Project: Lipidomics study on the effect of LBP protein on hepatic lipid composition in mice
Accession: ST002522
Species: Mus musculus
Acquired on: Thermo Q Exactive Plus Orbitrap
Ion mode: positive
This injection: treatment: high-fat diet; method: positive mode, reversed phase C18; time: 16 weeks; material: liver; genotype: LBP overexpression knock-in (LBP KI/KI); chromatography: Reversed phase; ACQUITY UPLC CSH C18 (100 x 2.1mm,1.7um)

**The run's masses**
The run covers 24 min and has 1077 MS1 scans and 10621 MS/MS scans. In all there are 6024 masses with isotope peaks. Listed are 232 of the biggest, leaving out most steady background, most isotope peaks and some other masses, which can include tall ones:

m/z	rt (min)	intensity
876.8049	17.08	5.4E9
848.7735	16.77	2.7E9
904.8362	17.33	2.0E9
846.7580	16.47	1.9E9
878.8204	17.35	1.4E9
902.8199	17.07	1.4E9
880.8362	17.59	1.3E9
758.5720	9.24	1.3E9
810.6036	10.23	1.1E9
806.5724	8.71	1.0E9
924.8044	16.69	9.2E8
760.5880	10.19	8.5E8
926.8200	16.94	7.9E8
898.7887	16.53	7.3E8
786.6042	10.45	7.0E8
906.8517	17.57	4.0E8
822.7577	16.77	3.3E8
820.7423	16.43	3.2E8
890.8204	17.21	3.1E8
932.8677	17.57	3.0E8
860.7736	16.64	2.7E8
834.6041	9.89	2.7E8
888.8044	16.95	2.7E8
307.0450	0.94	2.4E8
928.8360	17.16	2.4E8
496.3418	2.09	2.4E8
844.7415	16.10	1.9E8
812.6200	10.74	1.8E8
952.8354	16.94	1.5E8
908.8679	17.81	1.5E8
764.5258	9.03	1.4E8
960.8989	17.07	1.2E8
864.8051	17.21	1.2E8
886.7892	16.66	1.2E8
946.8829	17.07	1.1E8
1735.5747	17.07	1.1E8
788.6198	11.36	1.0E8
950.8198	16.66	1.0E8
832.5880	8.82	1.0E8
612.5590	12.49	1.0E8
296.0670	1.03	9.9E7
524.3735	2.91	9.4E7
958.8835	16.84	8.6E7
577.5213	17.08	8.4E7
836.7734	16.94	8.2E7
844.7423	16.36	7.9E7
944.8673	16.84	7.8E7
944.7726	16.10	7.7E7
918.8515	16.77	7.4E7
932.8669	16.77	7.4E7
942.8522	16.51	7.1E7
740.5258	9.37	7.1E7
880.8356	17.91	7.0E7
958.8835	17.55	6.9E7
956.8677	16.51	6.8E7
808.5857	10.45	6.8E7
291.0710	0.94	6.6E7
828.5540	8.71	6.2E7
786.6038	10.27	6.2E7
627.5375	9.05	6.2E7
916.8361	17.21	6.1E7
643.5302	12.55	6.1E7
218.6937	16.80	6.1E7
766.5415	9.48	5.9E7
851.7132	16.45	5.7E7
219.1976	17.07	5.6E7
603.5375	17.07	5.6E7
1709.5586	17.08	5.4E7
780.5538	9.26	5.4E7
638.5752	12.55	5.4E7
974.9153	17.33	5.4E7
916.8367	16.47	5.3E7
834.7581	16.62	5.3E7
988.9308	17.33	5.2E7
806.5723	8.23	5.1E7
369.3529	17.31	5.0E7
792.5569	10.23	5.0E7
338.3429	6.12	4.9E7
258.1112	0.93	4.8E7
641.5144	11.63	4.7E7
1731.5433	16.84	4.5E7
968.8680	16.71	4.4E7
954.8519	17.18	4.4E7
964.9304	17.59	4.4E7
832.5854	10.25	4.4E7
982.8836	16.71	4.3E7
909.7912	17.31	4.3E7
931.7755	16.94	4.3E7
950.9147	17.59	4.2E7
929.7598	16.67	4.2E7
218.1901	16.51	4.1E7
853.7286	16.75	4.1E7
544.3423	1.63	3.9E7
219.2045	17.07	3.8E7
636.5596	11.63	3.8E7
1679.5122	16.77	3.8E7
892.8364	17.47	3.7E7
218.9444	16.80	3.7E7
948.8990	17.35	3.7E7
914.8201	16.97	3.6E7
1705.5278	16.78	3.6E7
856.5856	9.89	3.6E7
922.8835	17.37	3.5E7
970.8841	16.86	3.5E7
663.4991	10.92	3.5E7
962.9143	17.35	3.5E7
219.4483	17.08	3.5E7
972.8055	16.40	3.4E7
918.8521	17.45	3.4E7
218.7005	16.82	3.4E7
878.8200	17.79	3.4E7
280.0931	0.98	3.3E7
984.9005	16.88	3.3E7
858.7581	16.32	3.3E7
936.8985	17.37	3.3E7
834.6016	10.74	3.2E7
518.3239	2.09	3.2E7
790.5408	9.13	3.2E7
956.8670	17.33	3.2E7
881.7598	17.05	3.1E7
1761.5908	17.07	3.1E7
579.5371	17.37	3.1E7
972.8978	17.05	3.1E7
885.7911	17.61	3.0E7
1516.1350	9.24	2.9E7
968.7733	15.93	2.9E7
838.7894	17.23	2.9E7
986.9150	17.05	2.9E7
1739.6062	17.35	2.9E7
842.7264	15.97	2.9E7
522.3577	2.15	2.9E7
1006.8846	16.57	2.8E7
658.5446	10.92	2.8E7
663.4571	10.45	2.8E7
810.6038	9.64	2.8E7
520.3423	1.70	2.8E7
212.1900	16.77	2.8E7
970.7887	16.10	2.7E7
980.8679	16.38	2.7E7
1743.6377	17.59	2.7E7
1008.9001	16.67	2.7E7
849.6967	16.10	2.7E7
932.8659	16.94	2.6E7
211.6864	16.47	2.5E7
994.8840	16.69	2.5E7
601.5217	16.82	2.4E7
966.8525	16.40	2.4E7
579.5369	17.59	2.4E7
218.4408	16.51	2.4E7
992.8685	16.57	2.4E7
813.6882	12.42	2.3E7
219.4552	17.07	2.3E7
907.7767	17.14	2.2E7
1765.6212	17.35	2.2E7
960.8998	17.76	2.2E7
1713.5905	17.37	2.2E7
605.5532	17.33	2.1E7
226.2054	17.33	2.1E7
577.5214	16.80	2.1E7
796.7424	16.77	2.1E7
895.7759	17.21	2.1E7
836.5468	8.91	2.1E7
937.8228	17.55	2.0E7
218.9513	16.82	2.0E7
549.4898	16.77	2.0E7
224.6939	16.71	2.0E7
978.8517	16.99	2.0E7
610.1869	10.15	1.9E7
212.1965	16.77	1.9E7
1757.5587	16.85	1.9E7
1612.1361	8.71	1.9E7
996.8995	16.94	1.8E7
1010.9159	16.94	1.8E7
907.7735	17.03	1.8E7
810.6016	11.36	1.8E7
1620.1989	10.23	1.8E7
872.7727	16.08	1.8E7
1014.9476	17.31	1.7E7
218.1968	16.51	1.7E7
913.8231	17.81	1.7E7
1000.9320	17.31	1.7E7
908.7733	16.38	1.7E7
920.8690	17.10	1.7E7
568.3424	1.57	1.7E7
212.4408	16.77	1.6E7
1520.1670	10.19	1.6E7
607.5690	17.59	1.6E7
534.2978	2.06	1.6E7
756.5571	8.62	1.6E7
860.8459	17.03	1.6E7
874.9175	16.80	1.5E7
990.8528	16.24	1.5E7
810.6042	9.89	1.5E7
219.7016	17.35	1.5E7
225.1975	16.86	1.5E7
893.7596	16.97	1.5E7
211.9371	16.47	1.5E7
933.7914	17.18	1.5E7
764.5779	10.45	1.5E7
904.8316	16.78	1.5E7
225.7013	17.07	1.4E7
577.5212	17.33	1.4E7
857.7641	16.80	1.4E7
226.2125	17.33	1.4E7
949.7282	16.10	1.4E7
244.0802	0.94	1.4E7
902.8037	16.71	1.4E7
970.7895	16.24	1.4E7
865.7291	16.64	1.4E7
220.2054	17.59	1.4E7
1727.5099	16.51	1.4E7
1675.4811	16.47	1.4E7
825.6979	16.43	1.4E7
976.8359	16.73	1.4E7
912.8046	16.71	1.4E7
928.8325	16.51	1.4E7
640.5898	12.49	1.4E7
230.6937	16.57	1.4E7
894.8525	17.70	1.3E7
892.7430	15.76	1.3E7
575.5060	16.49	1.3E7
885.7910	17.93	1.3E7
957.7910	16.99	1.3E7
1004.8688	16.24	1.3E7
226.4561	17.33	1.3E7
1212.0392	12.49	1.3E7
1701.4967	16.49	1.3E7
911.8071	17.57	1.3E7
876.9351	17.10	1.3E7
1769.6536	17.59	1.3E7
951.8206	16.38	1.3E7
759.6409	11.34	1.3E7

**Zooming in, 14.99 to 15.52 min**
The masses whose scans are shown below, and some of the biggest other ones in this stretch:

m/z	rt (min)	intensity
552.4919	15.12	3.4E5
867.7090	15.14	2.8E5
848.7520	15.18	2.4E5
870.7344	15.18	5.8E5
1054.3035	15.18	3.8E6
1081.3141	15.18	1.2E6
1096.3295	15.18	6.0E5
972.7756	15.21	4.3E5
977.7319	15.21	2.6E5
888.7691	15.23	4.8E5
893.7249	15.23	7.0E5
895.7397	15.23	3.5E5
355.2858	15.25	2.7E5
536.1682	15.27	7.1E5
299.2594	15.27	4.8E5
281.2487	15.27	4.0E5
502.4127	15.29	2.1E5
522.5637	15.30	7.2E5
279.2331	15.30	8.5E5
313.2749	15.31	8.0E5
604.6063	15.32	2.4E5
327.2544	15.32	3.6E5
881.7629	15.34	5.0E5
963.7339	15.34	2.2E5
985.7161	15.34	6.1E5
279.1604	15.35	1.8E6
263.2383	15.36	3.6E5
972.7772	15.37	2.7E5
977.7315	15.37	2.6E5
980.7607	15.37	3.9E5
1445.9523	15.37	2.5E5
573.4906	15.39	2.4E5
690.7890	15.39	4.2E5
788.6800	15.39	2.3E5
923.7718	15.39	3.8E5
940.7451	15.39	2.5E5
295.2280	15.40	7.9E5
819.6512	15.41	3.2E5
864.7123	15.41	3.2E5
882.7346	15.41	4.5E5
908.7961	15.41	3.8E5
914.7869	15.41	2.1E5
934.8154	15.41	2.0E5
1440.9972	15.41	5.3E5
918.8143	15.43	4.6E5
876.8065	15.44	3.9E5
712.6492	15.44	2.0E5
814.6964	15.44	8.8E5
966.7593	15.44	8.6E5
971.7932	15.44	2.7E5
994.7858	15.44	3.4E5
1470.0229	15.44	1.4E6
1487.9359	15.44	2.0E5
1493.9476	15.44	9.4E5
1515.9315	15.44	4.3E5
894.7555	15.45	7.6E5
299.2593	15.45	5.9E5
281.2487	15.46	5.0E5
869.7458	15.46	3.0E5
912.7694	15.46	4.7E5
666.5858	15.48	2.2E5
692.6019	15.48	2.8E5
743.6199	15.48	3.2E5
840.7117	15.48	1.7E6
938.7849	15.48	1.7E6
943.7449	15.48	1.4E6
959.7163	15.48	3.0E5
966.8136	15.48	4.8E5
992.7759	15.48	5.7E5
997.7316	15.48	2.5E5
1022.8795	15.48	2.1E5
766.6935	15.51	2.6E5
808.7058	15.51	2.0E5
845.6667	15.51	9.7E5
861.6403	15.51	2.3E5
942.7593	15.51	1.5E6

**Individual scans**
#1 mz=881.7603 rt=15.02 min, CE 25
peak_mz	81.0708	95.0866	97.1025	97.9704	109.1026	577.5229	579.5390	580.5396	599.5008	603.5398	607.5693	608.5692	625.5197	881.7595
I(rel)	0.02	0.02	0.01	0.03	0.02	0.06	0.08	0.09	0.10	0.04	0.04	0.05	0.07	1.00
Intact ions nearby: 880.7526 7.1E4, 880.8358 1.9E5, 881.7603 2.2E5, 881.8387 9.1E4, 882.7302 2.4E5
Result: Composition C55H102NaO6+; not identified further. (p = 0.94). Class: Glycerolipids.
Peak formulas, by exact mass: 81.0708 C6H9+; 95.0866 C7H11+; 97.1025 C7H13+; 109.1026 C8H13+; 603.5398 C39H71O4+; 625.5197 C39H70NaO4+; 881.7595 precursor

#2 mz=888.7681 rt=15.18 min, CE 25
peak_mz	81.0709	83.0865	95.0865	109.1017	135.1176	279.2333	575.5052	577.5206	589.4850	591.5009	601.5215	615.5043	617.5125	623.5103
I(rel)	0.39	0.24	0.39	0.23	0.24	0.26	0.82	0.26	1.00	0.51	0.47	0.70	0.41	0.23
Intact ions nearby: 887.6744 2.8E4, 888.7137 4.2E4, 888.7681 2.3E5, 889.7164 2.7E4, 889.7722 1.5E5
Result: Composition C55H102NO7+; not identified further. (p = 0.92). Class: Glycerolipids.
Peak formulas, by exact mass: 81.0709 C6H9+; 83.0865 C6H11+; 95.0865 C7H11+; 109.1017 C8H13+; 135.1176 C10H15+; 279.2333 C18H31O2+; 591.5009 C37H67O5+; 615.5043 C39H67O5+

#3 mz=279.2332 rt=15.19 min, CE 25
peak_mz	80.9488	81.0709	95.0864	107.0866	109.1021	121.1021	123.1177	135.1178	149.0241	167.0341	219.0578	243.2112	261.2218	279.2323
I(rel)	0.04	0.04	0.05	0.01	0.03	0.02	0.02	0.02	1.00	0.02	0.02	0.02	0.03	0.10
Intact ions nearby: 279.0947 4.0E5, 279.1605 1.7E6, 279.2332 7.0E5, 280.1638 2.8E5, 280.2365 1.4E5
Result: Composition C18H31O2+; not identified further. This scan alone may not settle the call. Much of the strong signal is not assigned to this ion. The spectrum may be mixed.

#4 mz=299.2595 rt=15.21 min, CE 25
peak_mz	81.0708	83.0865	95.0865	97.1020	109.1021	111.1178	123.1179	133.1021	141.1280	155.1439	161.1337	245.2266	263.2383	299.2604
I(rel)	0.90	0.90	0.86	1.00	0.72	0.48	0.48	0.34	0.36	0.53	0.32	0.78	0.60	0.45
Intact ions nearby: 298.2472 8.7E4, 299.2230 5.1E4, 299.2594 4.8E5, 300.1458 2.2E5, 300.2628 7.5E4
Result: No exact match. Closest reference: FA 18:2 ([M+H]+ 281.2475), shifted by +18.0106 (+H2O). 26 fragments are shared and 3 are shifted. Ion formula C18H35O3+. The formula is firmer than the structure.
Peak formulas, by exact mass: 81.0708 C6H9+; 83.0865 C6H11+; 95.0865 C7H11+; 97.1020 C7H13+; 109.1021 C8H13+; 111.1178 C8H15+; 123.1179 C9H15+; 133.1021 C10H13+; 141.1280 C9H17O+; 155.1439 C10H19O+; 161.1337 C12H17+; 263.2383 C18H31O+ (2 H2O lost); 299.2604 precursor

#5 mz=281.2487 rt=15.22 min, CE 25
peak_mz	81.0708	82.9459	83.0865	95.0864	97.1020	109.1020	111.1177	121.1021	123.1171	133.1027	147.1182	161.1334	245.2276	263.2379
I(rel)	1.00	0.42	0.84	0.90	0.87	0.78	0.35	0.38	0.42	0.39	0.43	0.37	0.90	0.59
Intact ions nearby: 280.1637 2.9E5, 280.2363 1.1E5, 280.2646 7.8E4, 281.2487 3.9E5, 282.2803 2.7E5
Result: Composition C18H33O2+; not identified further. (p = 1.00). Class: Fatty Acyls.
Peak formulas, by exact mass: 81.0708 C6H9+; 83.0865 C6H11+; 95.0864 C7H11+; 97.1020 C7H13+; 109.1020 C8H13+; 111.1177 C8H15+; 123.1171 C9H15+; 133.1027 C10H13+; 147.1182 C11H15+; 245.2276 C18H29+ (2 H2O lost)

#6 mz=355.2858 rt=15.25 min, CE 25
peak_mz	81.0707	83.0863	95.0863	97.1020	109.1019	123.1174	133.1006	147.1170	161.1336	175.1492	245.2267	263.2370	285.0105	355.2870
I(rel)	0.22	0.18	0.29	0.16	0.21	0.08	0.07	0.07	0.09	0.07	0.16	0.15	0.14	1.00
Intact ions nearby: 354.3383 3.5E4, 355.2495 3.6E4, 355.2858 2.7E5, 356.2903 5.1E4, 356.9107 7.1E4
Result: Composition C21H39O4+; not identified further. (p = 1.00).
Peak formulas, by exact mass: 81.0707 C6H9+; 83.0863 C6H11+; 95.0863 C7H11+; 97.1020 C7H13+; 109.1019 C8H13+; 123.1174 C9H15+; 161.1336 C12H17+; 175.1492 C13H19+; 355.2870 precursor

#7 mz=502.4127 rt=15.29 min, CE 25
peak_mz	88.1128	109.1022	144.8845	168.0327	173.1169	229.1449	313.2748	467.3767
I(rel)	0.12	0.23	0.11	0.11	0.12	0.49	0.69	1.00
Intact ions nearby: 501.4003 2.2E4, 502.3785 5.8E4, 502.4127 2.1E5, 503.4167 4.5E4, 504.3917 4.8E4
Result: Best ion formula, uncertain: C28H56NO6+.
Peak formulas, by exact mass: 109.1022 C8H13+; 229.1449 C12H21O4+; 467.3767 C28H51O5+ (H2O + NH3 lost)

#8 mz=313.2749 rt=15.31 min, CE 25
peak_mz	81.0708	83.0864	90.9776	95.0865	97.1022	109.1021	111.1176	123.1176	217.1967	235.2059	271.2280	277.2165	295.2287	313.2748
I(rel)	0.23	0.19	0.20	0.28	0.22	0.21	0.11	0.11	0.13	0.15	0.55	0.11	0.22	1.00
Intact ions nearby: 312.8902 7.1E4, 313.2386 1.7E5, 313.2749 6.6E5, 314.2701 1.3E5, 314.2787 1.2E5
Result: Composition C19H37O3+; not identified further. May be an in-source fragment. (p = 0.99).
Peak formulas, by exact mass: 81.0708 C6H9+; 83.0864 C6H11+; 95.0865 C7H11+; 97.1022 C7H13+; 109.1021 C8H13+; 111.1176 C8H15+; 123.1176 C9H15+; 217.1967 C16H25+; 271.2280 C16H31O3+ (C3H6 lost); 313.2748 precursor

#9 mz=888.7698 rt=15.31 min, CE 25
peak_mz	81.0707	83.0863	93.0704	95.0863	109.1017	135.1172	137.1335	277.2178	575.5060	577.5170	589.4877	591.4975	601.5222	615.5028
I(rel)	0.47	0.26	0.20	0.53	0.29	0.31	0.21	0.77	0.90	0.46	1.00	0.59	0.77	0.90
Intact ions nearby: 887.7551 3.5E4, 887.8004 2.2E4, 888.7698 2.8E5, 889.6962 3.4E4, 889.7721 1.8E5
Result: Likely formula C55H98O7 ([M+NH4]+, ion C55H102NO7+). (p = 0.95). Class: Glycerolipids.
Peak formulas, by exact mass: 81.0707 C6H9+; 83.0863 C6H11+; 93.0704 C7H9+; 95.0863 C7H11+; 109.1017 C8H13+; 135.1172 C10H15+; 137.1335 C10H17+; 277.2178 C18H29O2+; 575.5060 C37H67O4+; 589.4877 C37H65O5+; 601.5222 C39H69O4+; 615.5028 C39H67O5+

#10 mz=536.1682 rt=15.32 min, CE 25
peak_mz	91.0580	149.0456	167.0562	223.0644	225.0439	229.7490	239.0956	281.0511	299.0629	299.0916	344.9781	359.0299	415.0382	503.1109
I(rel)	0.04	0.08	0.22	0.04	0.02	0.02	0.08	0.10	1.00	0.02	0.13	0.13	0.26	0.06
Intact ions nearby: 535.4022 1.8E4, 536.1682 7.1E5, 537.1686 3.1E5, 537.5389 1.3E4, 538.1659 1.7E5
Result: Likely siloxane background ion. (p = 0.95)

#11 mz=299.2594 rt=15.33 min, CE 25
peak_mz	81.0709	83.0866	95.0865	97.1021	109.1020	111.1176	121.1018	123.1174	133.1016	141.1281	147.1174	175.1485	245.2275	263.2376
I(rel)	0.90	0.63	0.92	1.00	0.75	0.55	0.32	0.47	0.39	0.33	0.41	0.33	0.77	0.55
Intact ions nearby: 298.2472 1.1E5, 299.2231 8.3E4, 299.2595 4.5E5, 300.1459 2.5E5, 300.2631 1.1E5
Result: Composition C18H35O3+; not identified further. (p = 1.00).
Peak formulas, by exact mass: 81.0709 C6H9+; 83.0866 C6H11+; 95.0865 C7H11+; 97.1021 C7H13+; 109.1020 C8H13+; 111.1176 C8H15+; 123.1174 C9H15+; 133.1016 C10H13+; 141.1281 C9H17O+; 147.1174 C11H15+; 245.2275 C18H29+ (3 H2O lost)

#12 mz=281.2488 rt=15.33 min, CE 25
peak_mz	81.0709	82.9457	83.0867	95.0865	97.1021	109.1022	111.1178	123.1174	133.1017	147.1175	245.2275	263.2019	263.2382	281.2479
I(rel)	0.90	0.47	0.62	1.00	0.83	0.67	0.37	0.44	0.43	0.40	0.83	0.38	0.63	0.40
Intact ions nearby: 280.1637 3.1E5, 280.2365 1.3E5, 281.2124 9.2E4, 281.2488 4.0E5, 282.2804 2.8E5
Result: Composition C18H33O2+; not identified further. (p = 1.00). Class: Fatty Acyls.
Peak formulas, by exact mass: 81.0709 C6H9+; 83.0867 C6H11+; 95.0865 C7H11+; 97.1021 C7H13+; 109.1022 C8H13+; 111.1178 C8H15+; 123.1174 C9H15+; 133.1017 C10H13+; 147.1175 C11H15+; 245.2275 C18H29+ (2 H2O lost); 263.2382 C18H31O+ (H2O lost); 281.2479 precursor

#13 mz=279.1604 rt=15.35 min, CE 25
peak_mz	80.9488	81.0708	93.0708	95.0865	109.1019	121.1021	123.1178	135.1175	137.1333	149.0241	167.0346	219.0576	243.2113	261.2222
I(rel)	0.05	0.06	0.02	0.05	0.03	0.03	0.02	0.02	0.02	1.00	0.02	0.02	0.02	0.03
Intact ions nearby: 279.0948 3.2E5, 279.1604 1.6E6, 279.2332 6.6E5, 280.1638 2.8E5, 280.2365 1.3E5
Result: Likely formula C16H22O4 ([M+H]+, ion C16H23O4+). (p = 0.95). Class: Benzene and substituted derivatives.
Peak formulas, by exact mass: 81.0708 C6H9+; 95.0865 C7H11+; 149.0241 C8H5O3+

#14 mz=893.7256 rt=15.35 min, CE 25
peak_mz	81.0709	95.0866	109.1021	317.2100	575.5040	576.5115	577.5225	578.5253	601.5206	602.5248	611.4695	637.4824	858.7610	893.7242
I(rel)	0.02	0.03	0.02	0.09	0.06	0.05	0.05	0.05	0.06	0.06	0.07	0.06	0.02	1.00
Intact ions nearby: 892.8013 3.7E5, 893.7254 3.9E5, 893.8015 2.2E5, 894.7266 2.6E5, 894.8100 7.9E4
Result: Elutes with scan 9, and the two masses fit one molecule, C55H98O7, as [M+NH4]+ there and [M+Na]+ here. That would make the ion C55H98NaO7+.
Peak formulas, by exact mass: 81.0709 C6H9+; 95.0866 C7H11+; 109.1021 C8H13+; 575.5040 C35H68NaO4+; 601.5206 C37H70NaO4+; 611.4695 C37H64NaO5+; 893.7242 precursor

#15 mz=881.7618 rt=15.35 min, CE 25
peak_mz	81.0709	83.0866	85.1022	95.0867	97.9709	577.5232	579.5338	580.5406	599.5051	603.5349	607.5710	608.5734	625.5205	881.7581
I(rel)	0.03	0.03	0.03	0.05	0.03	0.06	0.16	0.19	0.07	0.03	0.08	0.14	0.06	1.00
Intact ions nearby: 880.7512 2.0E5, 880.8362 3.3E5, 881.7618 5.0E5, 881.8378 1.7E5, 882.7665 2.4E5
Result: Small ions: 95.0867 C7H11+, 85.1022 C6H13+, 83.0866 C6H11+, 81.0709 C6H9+. Formula: undetermined. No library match.

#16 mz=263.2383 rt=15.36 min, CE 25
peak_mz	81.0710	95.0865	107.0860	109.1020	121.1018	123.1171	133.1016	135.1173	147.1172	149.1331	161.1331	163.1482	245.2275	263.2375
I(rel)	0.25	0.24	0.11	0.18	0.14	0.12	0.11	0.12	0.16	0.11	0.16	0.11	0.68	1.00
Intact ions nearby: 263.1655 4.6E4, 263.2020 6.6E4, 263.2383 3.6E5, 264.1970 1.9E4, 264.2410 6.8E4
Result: Losses from the precursor: H2O to 245.2275. Ranked ion formulas (unconfirmed): C18H31O+, score 0.95. If C18H31O+: assigned ions: 245.2275 C18H29+, 161.1331 C12H17+, 149.1331 C11H17+, 147.1172 C11H15+, 135.1173 C10H15+, 133.1016 C10H13+, 123.1171 C9H15+, 109.1020 C8H13+, 107.0860 C8H11+, 95.0865 C7H11+, 81.0710 C6H9+. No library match.

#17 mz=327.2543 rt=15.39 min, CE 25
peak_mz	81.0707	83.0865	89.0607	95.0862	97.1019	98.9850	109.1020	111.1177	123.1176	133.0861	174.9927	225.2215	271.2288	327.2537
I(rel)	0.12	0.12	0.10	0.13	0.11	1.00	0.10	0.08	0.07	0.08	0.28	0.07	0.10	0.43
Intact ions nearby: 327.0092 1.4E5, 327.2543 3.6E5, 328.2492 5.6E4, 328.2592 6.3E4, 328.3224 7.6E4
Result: Composition C19H35O4+; not identified further. This scan alone may not settle the call.

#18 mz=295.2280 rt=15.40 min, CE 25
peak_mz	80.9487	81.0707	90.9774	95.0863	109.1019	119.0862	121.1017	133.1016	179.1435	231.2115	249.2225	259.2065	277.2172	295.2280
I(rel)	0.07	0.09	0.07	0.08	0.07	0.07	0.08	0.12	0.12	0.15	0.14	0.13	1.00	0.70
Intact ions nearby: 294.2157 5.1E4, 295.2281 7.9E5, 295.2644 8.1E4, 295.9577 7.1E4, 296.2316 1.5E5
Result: Composition C18H31O3+; not identified further.

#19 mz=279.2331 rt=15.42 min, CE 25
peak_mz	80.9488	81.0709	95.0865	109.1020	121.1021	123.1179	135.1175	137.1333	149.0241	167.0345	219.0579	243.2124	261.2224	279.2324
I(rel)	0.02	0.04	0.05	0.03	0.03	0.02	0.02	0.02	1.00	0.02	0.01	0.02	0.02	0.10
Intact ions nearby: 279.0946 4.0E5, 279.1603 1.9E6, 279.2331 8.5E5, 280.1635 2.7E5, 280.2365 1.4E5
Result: Composition C18H31O2+; not identified further. Much of the strong signal is not assigned to this ion. The spectrum may be mixed.

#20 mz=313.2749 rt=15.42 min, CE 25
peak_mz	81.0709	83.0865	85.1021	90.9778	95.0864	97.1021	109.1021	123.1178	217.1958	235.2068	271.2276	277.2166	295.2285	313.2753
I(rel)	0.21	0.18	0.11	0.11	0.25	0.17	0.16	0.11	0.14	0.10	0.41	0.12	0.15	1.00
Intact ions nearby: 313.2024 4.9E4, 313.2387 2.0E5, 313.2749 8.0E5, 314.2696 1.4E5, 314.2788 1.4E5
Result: Composition C19H37O3+; not identified further. (p = 0.99).
Peak formulas, by exact mass: 81.0709 C6H9+; 83.0865 C6H11+; 85.1021 C6H13+; 95.0864 C7H11+; 97.1021 C7H13+; 109.1021 C8H13+; 123.1178 C9H15+; 235.2068 C16H27O+; 313.2753 precursor

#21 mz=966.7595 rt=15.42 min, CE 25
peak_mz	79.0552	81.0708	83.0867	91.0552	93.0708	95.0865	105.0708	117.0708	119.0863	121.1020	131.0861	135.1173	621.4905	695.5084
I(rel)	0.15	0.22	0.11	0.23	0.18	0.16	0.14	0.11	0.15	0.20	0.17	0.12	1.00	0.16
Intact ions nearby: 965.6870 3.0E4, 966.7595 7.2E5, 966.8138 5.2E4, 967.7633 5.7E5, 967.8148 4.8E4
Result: Level 3: TG 60:13 | C63H96O6 | [M+NH4]+.
Peak formulas, by exact mass: 79.0552 C6H7+; 81.0708 C6H9+; 83.0867 C6H11+; 91.0552 C7H7+; 93.0708 C7H9+; 95.0865 C7H11+; 105.0708 C8H9+; 117.0708 C9H9+; 119.0863 C9H11+; 131.0861 C10H11+; 135.1173 C10H15+; 621.4905 C41H65O4+; 695.5084 C47H67O4+

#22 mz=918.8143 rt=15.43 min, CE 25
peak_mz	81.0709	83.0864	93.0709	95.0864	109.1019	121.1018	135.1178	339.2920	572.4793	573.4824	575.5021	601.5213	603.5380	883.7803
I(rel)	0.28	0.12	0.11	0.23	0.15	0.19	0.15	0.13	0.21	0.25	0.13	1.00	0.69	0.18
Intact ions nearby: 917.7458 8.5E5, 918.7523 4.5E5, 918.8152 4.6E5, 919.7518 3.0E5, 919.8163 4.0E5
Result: Best ion formula, uncertain: C57H108NO7+. (p = 0.80).
Peak formulas, by exact mass: 81.0709 C6H9+; 83.0864 C6H11+; 93.0709 C7H9+; 95.0864 C7H11+; 109.1019 C8H13+; 135.1178 C10H15+; 339.2920 C21H39O3+; 603.5380 C39H71O4+; 883.7803 C57H103O6+ (H2O + NH3 lost)

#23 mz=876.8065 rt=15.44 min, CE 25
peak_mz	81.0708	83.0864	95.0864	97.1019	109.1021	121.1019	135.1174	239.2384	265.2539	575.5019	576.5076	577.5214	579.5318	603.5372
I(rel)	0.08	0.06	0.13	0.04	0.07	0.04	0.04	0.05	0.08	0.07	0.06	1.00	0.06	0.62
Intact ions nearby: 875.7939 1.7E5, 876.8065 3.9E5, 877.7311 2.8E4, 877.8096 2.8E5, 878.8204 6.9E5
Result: Lipid: TG 52:2 (C55H102O6, [M+NH4]+).
Peak formulas, by exact mass: 81.0708 C6H9+; 83.0864 C6H11+; 95.0864 C7H11+; 97.1019 C7H13+; 109.1021 C8H13+; 239.2384 C16H31O+; 265.2539 C18H33O+

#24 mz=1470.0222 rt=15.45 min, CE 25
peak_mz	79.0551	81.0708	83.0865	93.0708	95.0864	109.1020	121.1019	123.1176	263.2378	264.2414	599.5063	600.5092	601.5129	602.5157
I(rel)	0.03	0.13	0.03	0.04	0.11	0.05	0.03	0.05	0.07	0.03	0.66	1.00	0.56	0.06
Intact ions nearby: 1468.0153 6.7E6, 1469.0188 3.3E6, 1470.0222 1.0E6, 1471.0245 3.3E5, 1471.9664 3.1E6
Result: Small ions: 123.1176 C9H15+, 109.1020 C8H13+, 95.0864 C7H11+, 81.0708 C6H9+. Formula: undetermined. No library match.

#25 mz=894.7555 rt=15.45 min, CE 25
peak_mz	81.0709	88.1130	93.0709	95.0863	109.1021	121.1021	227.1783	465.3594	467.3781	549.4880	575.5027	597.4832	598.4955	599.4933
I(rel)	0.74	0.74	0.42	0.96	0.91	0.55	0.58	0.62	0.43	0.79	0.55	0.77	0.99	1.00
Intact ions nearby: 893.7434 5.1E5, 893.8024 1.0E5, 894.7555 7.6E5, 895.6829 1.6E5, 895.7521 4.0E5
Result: Best ion formula, uncertain: C57H100NO6+.

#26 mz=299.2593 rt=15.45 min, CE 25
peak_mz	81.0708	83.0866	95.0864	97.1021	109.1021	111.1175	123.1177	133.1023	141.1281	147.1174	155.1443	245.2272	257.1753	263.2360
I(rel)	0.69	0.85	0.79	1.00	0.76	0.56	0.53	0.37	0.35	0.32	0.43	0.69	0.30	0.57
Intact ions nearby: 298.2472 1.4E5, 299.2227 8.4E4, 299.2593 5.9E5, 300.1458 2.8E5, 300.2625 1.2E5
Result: Composition C18H35O3+; not identified further. (p = 1.00).
Peak formulas, by exact mass: 81.0708 C6H9+; 83.0866 C6H11+; 95.0864 C7H11+; 97.1021 C7H13+; 109.1021 C8H13+; 111.1175 C8H15+; 123.1177 C9H15+; 133.1023 C10H13+; 141.1281 C9H17O+; 147.1174 C11H15+; 155.1443 C10H19O+

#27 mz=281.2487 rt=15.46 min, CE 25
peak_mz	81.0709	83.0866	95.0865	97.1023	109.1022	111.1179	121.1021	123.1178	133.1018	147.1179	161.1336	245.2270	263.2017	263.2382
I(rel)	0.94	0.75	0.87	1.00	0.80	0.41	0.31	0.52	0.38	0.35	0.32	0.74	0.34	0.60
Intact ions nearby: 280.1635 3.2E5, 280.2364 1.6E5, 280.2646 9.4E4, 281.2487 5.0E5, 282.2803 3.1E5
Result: Composition C18H33O2+; not identified further. (p = 1.00). Class: Fatty Acyls.
Peak formulas, by exact mass: 81.0709 C6H9+; 83.0866 C6H11+; 95.0865 C7H11+; 97.1023 C7H13+; 109.1022 C8H13+; 111.1179 C8H15+; 123.1178 C9H15+; 133.1018 C10H13+; 147.1179 C11H15+; 263.2382 C18H31O+ (H2O lost)

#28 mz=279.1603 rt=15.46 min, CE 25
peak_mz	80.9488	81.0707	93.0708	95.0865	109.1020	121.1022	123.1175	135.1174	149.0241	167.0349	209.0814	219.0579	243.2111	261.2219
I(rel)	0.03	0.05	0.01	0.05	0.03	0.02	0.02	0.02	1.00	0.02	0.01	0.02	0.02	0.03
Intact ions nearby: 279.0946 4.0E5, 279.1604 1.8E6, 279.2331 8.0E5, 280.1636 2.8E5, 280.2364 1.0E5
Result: Likely formula C16H22O4 ([M+H]+, ion C16H23O4+). (p = 0.95). Class: Benzene and substituted derivatives.
Peak formulas, by exact mass: 81.0707 C6H9+; 95.0865 C7H11+; 149.0241 C8H5O3+

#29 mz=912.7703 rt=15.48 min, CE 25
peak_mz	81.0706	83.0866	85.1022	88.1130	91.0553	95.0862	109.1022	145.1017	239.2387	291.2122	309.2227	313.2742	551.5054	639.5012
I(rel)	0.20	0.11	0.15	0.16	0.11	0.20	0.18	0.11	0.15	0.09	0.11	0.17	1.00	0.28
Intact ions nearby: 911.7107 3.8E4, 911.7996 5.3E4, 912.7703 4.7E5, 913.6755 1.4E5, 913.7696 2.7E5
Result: Best ion formula, uncertain: C55H103NNaO7+. This ion alone may not settle the call. (p = 0.56).
Peak formulas, by exact mass: 81.0706 C6H9+; 83.0866 C6H11+; 85.1022 C6H13+; 88.1130 C5H14N+; 91.0553 C7H7+; 95.0862 C7H11+; 109.1022 C8H13+; 145.1017 C11H13+; 239.2387 C16H31O+; 291.2122 C22H27+; 551.5054 C33H68NaO4+; 639.5012 C39H68NaO5+

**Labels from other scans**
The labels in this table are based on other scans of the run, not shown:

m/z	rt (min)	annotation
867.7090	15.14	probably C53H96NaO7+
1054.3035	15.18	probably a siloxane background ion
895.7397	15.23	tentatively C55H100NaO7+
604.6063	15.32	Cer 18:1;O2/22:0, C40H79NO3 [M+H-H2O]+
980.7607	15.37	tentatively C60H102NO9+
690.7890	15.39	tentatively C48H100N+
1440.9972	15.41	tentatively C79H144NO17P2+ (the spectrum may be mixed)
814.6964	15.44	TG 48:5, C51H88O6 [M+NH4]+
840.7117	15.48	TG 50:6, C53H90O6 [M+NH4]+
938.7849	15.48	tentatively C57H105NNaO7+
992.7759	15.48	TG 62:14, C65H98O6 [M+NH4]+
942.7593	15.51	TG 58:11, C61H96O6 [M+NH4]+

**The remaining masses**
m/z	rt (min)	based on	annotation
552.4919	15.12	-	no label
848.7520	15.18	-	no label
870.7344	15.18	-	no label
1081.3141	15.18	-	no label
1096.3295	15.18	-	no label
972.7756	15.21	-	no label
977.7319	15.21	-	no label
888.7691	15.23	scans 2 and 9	probably C55H98O7 [M+NH4]+
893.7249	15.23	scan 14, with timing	probably [M+Na]+ of the molecule that gives 888.7691 (C55H98O7)
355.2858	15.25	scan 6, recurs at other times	C21H39O4+ (perhaps background, or a peak's tail)
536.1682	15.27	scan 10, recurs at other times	probably a siloxane background ion (perhaps background, or a peak's tail)
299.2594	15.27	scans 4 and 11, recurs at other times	C18H35O3+ (perhaps background, or a peak's tail)
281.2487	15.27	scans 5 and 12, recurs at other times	C18H33O2+ (perhaps background, or a peak's tail)
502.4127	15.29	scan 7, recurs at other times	tentatively C28H56NO6+ (perhaps background, or a peak's tail)
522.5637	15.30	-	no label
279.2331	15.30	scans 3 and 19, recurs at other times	probably C18H31O2+ (the spectrum may be mixed) (perhaps background, or a peak's tail)
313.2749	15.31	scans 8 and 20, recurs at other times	C19H37O3+ (perhaps background, or a peak's tail)
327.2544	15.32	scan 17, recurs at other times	probably C19H35O4+ (perhaps background, or a peak's tail)
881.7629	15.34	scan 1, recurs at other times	C55H102NaO6+ (perhaps background, or a peak's tail)
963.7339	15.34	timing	probably [M+H]+ of the molecule that gives 980.7607 (tentatively C60H98O9)
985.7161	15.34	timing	probably [M+Na]+ of the molecule that gives 980.7607 (tentatively C60H98O9)
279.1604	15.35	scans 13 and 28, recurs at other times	probably C16H22O4 [M+H]+ (perhaps background, or a peak's tail)
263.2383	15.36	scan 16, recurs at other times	no label (perhaps background, or a peak's tail)
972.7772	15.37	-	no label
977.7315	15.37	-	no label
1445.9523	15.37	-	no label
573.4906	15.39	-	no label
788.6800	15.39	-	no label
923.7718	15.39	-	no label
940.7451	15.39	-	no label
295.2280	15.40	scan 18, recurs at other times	probably C18H31O3+ (perhaps background, or a peak's tail)
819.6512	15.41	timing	probably [M+Na]+ of the molecule that gives 814.6964 (TG 48:5)
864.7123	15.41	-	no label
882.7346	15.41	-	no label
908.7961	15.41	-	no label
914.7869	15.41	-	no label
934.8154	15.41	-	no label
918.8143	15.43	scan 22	tentatively C57H108NO7+
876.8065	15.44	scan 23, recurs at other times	TG 52:2, C55H102O6 [M+NH4]+ (perhaps background, or a peak's tail)
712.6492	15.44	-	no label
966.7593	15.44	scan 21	TG 60:13, C63H96O6 [M+NH4]+
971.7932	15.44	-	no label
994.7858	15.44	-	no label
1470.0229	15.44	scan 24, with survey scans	probably an isotope peak of 1467.0123
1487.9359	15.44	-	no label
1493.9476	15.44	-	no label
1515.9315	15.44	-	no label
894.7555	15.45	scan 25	tentatively C57H100NO6+
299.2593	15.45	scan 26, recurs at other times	C18H35O3+ (perhaps background, or a peak's tail)
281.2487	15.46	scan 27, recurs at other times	C18H33O2+ (perhaps background, or a peak's tail)
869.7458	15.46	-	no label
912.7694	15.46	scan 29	tentatively C55H103NNaO7+
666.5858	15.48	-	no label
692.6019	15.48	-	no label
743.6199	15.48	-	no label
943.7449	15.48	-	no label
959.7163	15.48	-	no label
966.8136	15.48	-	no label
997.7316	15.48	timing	probably [M+Na]+ of the molecule that gives 992.7759 (TG 62:14)
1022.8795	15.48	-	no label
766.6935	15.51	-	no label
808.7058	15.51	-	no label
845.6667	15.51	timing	probably [M+Na]+ of the molecule that gives 840.7117 (TG 50:6)
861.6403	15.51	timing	probably [M+K]+ of the molecule that gives 840.7117 (TG 50:6)

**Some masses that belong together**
- At 15.23 min, 2 masses probably come from one molecule, C55H98O7: 888.7691 [M+NH4]+ and 893.7249 [M+Na]+.
- At 15.37 min, 3 masses probably come from one molecule, C60H98O9: 980.7607 [M+NH4]+, 963.7339 [M+H]+ and 985.7161 [M+Na]+.
- At 15.44 min, 2 masses probably come from one molecule, TG 48:5 (C51H88O6): 814.6964 [M+NH4]+ and 819.6512 [M+Na]+.
- At 15.48 min, 3 masses probably come from one molecule, TG 50:6 (C53H90O6): 840.7117 [M+NH4]+, 845.6667 [M+Na]+ and 861.6403 [M+K]+.
- At 15.48 min, 2 masses probably come from one molecule, TG 62:14 (C65H98O6): 992.7759 [M+NH4]+ and 997.7316 [M+Na]+.